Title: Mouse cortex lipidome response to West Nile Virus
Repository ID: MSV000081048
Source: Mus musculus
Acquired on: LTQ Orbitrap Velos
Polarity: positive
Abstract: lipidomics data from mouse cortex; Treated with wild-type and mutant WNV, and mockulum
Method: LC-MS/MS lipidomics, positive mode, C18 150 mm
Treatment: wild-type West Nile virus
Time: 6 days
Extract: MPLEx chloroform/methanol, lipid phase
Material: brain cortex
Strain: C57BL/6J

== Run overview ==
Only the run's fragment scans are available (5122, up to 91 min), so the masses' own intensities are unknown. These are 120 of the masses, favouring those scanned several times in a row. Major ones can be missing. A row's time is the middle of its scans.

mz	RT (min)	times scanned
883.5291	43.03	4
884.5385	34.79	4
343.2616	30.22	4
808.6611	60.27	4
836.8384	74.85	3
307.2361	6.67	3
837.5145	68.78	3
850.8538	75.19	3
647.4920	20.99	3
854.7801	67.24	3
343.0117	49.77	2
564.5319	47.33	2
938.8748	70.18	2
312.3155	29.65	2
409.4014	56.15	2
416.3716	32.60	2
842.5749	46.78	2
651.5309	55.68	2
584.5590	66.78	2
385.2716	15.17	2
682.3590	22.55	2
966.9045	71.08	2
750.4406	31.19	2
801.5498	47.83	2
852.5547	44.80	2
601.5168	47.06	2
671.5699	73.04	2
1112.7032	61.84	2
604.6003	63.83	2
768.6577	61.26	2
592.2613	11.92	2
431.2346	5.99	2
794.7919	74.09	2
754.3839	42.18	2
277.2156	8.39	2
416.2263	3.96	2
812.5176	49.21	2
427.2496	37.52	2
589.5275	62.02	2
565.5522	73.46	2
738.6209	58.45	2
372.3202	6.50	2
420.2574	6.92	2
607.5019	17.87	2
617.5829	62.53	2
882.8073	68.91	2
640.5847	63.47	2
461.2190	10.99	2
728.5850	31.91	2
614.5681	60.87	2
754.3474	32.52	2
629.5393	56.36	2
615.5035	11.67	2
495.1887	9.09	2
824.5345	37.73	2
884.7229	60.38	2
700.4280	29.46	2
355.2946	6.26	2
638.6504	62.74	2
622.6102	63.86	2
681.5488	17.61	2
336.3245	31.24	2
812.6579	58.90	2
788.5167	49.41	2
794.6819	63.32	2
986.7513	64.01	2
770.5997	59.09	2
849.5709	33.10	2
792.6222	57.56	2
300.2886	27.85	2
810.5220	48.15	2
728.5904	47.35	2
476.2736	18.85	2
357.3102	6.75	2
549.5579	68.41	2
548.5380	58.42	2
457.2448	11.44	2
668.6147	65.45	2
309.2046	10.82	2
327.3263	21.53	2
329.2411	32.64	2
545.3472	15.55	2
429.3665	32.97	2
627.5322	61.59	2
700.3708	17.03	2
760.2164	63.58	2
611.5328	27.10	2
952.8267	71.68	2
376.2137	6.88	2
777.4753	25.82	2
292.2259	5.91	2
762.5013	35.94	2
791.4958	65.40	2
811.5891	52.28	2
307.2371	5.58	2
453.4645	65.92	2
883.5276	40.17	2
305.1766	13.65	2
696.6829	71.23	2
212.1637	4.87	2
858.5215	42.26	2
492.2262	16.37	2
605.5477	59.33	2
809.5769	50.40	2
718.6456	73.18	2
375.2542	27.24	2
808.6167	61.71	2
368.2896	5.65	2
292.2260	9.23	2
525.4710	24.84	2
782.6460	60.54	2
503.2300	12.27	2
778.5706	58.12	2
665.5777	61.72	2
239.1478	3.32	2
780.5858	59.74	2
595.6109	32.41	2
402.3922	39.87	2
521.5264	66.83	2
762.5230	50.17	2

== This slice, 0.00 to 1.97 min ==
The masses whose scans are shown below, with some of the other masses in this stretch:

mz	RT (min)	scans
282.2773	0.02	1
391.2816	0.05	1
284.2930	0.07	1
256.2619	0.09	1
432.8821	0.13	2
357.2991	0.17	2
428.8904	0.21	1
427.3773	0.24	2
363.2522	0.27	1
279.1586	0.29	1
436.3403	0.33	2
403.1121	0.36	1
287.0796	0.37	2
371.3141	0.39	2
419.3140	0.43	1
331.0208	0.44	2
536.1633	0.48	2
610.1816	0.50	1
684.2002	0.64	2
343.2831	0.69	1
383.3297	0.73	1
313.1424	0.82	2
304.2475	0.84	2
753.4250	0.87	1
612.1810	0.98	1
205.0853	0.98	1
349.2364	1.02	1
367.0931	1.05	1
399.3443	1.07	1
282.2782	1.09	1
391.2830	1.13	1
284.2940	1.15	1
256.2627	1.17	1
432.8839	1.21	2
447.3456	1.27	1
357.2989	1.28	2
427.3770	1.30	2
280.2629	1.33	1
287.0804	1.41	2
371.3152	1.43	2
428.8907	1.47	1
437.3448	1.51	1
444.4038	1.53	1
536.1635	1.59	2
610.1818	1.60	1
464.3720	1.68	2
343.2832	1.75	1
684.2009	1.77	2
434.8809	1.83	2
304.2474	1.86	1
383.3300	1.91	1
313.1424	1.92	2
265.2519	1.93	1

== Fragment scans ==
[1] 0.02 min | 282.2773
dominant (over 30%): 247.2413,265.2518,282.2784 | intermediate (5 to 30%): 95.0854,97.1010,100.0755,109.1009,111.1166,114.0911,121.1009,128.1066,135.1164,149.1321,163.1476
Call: A weak lead: FA 18:1 amide, C18H35NO, [M+H]+. (p = 0.50).
Fragment ions: 95.0854 C7H11+ | 97.1010 C7H13+ | 100.0755 C5H10NO+ | 109.1009 C8H13+ | 111.1166 C8H15+ | 114.0911 C6H12NO+ | 121.1009 C9H13+ | 128.1066 C7H14NO+ | 135.1164 C10H15+ | 149.1321 C11H17+ | 247.2413 C18H31+ (H2O + NH3 lost) | 265.2518 C18H33O+ (NH3 lost) | 282.2784 C18H36NO+ (precursor)

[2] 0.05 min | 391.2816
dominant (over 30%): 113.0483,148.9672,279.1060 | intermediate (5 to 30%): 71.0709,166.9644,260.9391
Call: Best ion formula, uncertain: C24H39O4+. A better scan would help confirm this. Much of the strong signal is not assigned to this ion.

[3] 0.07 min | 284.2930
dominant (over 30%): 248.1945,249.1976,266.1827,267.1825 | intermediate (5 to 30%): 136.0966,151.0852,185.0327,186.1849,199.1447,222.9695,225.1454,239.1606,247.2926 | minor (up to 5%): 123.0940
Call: Best ion formula, uncertain: C18H38NO+.

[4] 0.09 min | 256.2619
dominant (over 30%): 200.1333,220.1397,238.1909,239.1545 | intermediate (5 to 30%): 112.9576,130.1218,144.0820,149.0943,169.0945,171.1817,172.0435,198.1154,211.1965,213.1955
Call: Best ion formula, uncertain: C16H34NO+. A better scan would help confirm this.

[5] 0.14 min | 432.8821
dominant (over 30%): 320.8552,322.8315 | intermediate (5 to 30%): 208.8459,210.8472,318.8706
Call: Likely inorganic or metal-containing ion. (p = 0.80)

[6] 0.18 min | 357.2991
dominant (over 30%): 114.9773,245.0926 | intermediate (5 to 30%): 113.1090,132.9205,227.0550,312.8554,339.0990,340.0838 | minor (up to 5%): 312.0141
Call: Best ion formula, uncertain: C21H41O4+. A better scan would help confirm this. Much of the strong signal is not assigned to this ion.

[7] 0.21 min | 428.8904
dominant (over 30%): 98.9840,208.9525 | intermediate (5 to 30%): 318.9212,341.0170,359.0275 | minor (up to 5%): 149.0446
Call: Composition C9H16Cl6O4P+; not identified further.

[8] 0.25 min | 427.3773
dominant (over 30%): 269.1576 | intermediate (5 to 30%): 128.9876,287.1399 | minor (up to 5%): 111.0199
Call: Composition C26H51O4+; not identified further. A better scan would help confirm this. Much of the strong signal is not assigned to this ion.

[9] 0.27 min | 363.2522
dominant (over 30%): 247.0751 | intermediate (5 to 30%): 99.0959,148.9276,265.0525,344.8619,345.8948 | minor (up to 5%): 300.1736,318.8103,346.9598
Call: Best ion formula, uncertain: C22H35O4+. A better scan would help confirm this. Much of the strong signal is not assigned to this ion.

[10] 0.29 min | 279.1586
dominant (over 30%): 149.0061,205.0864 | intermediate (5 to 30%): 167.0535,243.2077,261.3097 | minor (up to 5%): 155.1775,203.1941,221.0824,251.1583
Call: Best ion formula, uncertain: C16H23O4+. A better scan would help confirm this. (p = 0.87).
Fragment ions: 205.0864 C12H13O3+ (C4H10O lost)
Candidates for C16H22O4 [M+H]+, with the chance of each: Diisobutyl phthalate, CC(C)COC(=O)c1ccccc1C(=O)OCC(C)C (0.22) | Dibutyl phthalate, CCCCOC(=O)c1ccccc1C(=O)OCCCC (0.05) | Octyl hydrogen phthalate, CCCCCCCCOC(=O)c1ccccc1C(=O)O (0.03) | none of these (0.70)

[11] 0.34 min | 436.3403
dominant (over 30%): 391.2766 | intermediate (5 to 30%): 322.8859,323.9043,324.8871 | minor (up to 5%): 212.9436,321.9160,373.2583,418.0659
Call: Best ion formula, uncertain: C26H46NO4+. A better scan would help confirm this. Much of the strong signal is not assigned to this ion.

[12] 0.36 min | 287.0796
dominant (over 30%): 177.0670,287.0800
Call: Best ion formula, uncertain: C9H21O6P2+. (p = 0.67).
Fragment ions: 177.0670 C7H14O3P+ | 287.0800 C9H21O6P2+ (precursor)
Candidates for C9H20O6P2 [M+H]+, with the chance of each: CCC1(COP(C)(=O)OC)COP(C)(=O)OC1 (0.29) | none of these (0.71)

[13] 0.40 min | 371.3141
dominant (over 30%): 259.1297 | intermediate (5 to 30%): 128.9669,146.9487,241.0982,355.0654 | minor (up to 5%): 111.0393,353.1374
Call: Composition C22H43O4+; not identified further. A better scan would help confirm this. Much of the strong signal is not assigned to this ion.

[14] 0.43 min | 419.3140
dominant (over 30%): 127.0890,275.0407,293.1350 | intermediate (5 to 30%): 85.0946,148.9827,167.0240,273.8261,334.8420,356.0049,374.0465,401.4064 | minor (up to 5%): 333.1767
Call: Best ion formula, uncertain: C26H43O4+. A better scan would help confirm this. Much of the strong signal is not assigned to this ion.

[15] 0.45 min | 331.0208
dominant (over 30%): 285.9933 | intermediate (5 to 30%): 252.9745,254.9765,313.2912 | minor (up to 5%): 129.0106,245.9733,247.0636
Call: Likely inorganic or metal-containing ion. A better scan would help confirm this. (p = 0.78)

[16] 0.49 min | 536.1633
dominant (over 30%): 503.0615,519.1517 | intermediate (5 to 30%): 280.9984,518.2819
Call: Likely siloxane background ion. A better scan would help confirm this. (p = 0.93)

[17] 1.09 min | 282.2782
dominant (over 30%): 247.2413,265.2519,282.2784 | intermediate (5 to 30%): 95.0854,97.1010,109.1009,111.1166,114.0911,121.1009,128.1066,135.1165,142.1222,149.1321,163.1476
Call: A weak lead: FA 18:1 amide, C18H35NO, [M+H]+. (p = 0.50).
Fragment ions: 95.0854 C7H11+ | 97.1010 C7H13+ | 109.1009 C8H13+ | 111.1166 C8H15+ | 114.0911 C6H12NO+ | 121.1009 C9H13+ | 128.1066 C7H14NO+ | 135.1165 C10H15+ | 142.1222 C8H16NO+ | 149.1321 C11H17+ | 247.2413 C18H31+ (H2O + NH3 lost) | 265.2519 C18H33O+ (NH3 lost) | 282.2784 C18H36NO+ (precursor)

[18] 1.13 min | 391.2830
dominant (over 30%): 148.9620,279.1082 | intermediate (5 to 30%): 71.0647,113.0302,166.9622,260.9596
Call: Best ion formula, uncertain: C24H39O4+. A better scan would help confirm this. Much of the strong signal is not assigned to this ion.

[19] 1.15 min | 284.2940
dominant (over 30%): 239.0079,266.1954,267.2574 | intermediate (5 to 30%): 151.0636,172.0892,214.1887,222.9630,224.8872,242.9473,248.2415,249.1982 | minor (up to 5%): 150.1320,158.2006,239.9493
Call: Best ion formula, uncertain: C18H38NO+.

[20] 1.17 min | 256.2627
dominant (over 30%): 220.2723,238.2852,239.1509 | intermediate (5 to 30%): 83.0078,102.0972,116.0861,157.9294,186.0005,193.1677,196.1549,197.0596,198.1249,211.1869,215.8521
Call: Best ion formula, uncertain: C16H34NO+. A better scan would help confirm this.

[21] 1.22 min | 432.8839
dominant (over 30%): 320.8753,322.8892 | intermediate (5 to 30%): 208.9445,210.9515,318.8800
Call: Likely inorganic or metal-containing ion. (p = 0.65)

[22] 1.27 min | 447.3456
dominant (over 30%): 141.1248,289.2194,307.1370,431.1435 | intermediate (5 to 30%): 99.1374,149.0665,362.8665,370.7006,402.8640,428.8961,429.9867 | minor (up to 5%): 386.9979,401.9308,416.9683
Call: Best ion formula, uncertain: C28H47O4+. A better scan would help confirm this. Much of the strong signal is not assigned to this ion.

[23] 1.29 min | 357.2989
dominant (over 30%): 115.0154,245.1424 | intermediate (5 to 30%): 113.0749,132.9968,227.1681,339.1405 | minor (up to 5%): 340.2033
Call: Composition C21H41O4+; not identified further. A better scan would help confirm this. Much of the strong signal is not assigned to this ion.

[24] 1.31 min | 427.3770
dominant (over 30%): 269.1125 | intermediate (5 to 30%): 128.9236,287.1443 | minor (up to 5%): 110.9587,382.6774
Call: Composition C26H51O4+; not identified further. A better scan would help confirm this. Much of the strong signal is not assigned to this ion.

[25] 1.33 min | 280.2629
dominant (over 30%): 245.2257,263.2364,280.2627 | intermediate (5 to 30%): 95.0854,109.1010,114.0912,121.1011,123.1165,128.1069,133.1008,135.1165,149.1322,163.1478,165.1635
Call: Probably FA 18:2 amide, C18H33NO, as [M+H]+. (p = 0.82).
Fragment ions: 95.0854 C7H11+ | 109.1010 C8H13+ | 114.0912 C6H12NO+ | 121.1011 C9H13+ | 123.1165 C9H15+ | 128.1069 C7H14NO+ | 133.1008 C10H13+ | 135.1165 C10H15+ | 149.1322 C11H17+ | 163.1478 C12H19+ | 165.1635 C12H21+ | 245.2257 C18H29+ (H2O + NH3 lost) | 263.2364 C18H31O+ (NH3 lost) | 280.2627 C18H34NO+ (precursor)

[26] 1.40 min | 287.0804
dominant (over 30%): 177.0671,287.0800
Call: Best ion formula, uncertain: C9H21O6P2+. (p = 0.67).
Fragment ions: 177.0671 C7H14O3P+ | 287.0800 C9H21O6P2+ (precursor)
Candidates for C9H20O6P2 [M+H]+, with the chance of each: CCC1(COP(C)(=O)OC)COP(C)(=O)OC1 (0.29) | none of these (0.71)

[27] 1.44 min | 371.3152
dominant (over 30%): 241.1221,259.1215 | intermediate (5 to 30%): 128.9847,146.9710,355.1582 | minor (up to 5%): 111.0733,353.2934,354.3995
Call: Best ion formula, uncertain: C22H43O4+. A better scan would help confirm this. Much of the strong signal is not assigned to this ion.

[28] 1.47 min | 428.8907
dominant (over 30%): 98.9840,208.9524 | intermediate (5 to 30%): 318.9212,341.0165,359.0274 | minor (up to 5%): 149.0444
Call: Likely Tris(1,3-dichloro-2-propyl) phosphate, O=P(OC(CCl)CCl)(OC(CCl)CCl)OC(CCl)CCl or a close isomer (C9H15Cl6O4P, [M+H]+). (p = 0.77). Likely class: Organic phosphoric acids and derivatives.
Fragment ions: 208.9524 C3H8Cl2O4P+
Candidates for C9H15Cl6O4P [M+H]+, with the chance of each: Tris(1,3-dichloro-2-propyl) phosphate, O=P(OC(CCl)CCl)(OC(CCl)CCl)OC(CCl)CCl (0.40) | none of these (0.60)

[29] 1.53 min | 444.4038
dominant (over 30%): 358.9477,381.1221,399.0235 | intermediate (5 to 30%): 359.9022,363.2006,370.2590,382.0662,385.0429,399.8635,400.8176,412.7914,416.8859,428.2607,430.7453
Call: Best ion formula, uncertain: C26H54NO4+. A better scan would help confirm this. Much of the strong signal is not assigned to this ion.

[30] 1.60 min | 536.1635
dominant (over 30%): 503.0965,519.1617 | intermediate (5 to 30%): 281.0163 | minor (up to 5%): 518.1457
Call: Likely siloxane background ion. A better scan would help confirm this. (p = 0.93)

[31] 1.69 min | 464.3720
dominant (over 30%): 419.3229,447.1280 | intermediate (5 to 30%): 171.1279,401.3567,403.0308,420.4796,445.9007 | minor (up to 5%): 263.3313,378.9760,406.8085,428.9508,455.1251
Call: Composition C28H50NO4+; not identified further. A better scan would help confirm this. Much of the strong signal is not assigned to this ion.

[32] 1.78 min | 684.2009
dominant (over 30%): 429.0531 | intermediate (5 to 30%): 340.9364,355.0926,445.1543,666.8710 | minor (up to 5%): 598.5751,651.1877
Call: Likely siloxane background ion. A better scan would help confirm this. (p = 0.93)

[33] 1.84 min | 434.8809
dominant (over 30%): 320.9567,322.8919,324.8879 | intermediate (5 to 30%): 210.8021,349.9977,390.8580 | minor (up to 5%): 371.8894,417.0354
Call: Likely inorganic or metal-containing ion. (p = 0.80)

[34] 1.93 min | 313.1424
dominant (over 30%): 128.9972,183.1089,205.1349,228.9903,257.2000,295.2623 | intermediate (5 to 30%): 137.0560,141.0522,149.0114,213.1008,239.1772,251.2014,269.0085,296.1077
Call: Best ion formula, uncertain: C19H21O4+. A better scan would help confirm this.

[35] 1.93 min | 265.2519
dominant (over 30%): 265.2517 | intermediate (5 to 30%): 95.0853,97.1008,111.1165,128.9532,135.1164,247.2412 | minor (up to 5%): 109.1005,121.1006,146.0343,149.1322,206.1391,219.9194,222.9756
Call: Composition C18H33O+; not identified further. A better scan would help confirm this. (p = 0.93).
Fragment ions: 95.0853 C7H11+ | 97.1008 C7H13+ | 109.1005 C8H13+ | 111.1165 C8H15+ | 121.1006 C9H13+ | 135.1164 C10H15+ | 149.1322 C11H17+ | 247.2412 C18H31+ (H2O lost) | 265.2517 C18H33O+ (precursor)

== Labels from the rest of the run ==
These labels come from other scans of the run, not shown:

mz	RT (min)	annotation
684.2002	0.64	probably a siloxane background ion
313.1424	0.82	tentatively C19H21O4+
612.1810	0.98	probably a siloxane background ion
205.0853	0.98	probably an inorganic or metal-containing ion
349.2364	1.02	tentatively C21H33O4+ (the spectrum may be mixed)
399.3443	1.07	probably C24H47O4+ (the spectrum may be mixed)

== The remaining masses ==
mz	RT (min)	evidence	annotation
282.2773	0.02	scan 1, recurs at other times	tentatively FA 18:1 amide, C18H35NO [M+H]+, usually a lab contaminant (perhaps background, or a peak's tail)
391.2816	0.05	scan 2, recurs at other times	tentatively C24H39O4+ (the spectrum may be mixed) (perhaps background, or a peak's tail)
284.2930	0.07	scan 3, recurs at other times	tentatively C18H38NO+ (perhaps background, or a peak's tail)
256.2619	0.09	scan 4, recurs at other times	tentatively C16H34NO+ (perhaps background, or a peak's tail)
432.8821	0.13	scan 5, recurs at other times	probably an inorganic or metal-containing ion (perhaps background, or a peak's tail)
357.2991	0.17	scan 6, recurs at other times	tentatively C21H41O4+ (the spectrum may be mixed) (perhaps background, or a peak's tail)
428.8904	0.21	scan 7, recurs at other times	probably C9H16Cl6O4P+ (perhaps background, or a peak's tail)
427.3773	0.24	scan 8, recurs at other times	probably C26H51O4+ (the spectrum may be mixed) (perhaps background, or a peak's tail)
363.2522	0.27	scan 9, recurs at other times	tentatively C22H35O4+ (the spectrum may be mixed) (perhaps background, or a peak's tail)
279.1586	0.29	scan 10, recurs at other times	tentatively C16H23O4+ (perhaps background, or a peak's tail)
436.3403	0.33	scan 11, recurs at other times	tentatively C26H46NO4+ (the spectrum may be mixed) (perhaps background, or a peak's tail)
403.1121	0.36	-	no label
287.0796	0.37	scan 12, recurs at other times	tentatively C9H21O6P2+ (perhaps background, or a peak's tail)
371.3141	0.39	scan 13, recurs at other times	probably C22H43O4+ (the spectrum may be mixed) (perhaps background, or a peak's tail)
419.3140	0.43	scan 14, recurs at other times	tentatively C26H43O4+ (the spectrum may be mixed) (perhaps background, or a peak's tail)
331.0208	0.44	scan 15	probably an inorganic or metal-containing ion
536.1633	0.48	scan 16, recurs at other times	probably a siloxane background ion (perhaps background, or a peak's tail)
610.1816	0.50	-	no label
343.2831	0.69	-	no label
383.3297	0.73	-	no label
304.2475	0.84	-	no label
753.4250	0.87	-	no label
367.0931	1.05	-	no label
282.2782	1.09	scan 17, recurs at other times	tentatively FA 18:1 amide, C18H35NO [M+H]+, usually a lab contaminant (perhaps background, or a peak's tail)
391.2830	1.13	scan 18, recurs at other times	tentatively C24H39O4+ (the spectrum may be mixed) (perhaps background, or a peak's tail)
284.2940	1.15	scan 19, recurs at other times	tentatively C18H38NO+ (perhaps background, or a peak's tail)
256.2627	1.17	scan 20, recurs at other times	tentatively C16H34NO+ (perhaps background, or a peak's tail)
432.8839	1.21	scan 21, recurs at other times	probably an inorganic or metal-containing ion (perhaps background, or a peak's tail)
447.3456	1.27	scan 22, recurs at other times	tentatively C28H47O4+ (the spectrum may be mixed) (perhaps background, or a peak's tail)
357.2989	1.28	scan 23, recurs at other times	probably C21H41O4+ (the spectrum may be mixed) (perhaps background, or a peak's tail)
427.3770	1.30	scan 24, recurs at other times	probably C26H51O4+ (the spectrum may be mixed) (perhaps background, or a peak's tail)
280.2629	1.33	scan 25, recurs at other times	likely FA 18:2 amide, C18H33NO [M+H]+ (perhaps background, or a peak's tail)
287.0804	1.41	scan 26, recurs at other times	tentatively C9H21O6P2+ (perhaps background, or a peak's tail)
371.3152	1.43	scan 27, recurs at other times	tentatively C22H43O4+ (the spectrum may be mixed) (perhaps background, or a peak's tail)
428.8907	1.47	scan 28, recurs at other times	likely Tris(1,3-dichloro-2-propyl) phosphate or an isomer, C9H15Cl6O4P [M+H]+, usually a lab contaminant (perhaps background, or a peak's tail)
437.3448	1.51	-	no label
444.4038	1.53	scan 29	tentatively C26H54NO4+ (the spectrum may be mixed)
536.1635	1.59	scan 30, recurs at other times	probably a siloxane background ion (perhaps background, or a peak's tail)
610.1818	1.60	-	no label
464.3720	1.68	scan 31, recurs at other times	probably C28H50NO4+ (the spectrum may be mixed) (perhaps background, or a peak's tail)
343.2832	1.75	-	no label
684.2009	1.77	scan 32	probably a siloxane background ion
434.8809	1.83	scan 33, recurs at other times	probably an inorganic or metal-containing ion (perhaps background, or a peak's tail)
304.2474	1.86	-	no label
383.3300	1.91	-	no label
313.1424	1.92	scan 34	tentatively C19H21O4+
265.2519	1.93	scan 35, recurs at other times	probably C18H33O+ (perhaps background, or a peak's tail)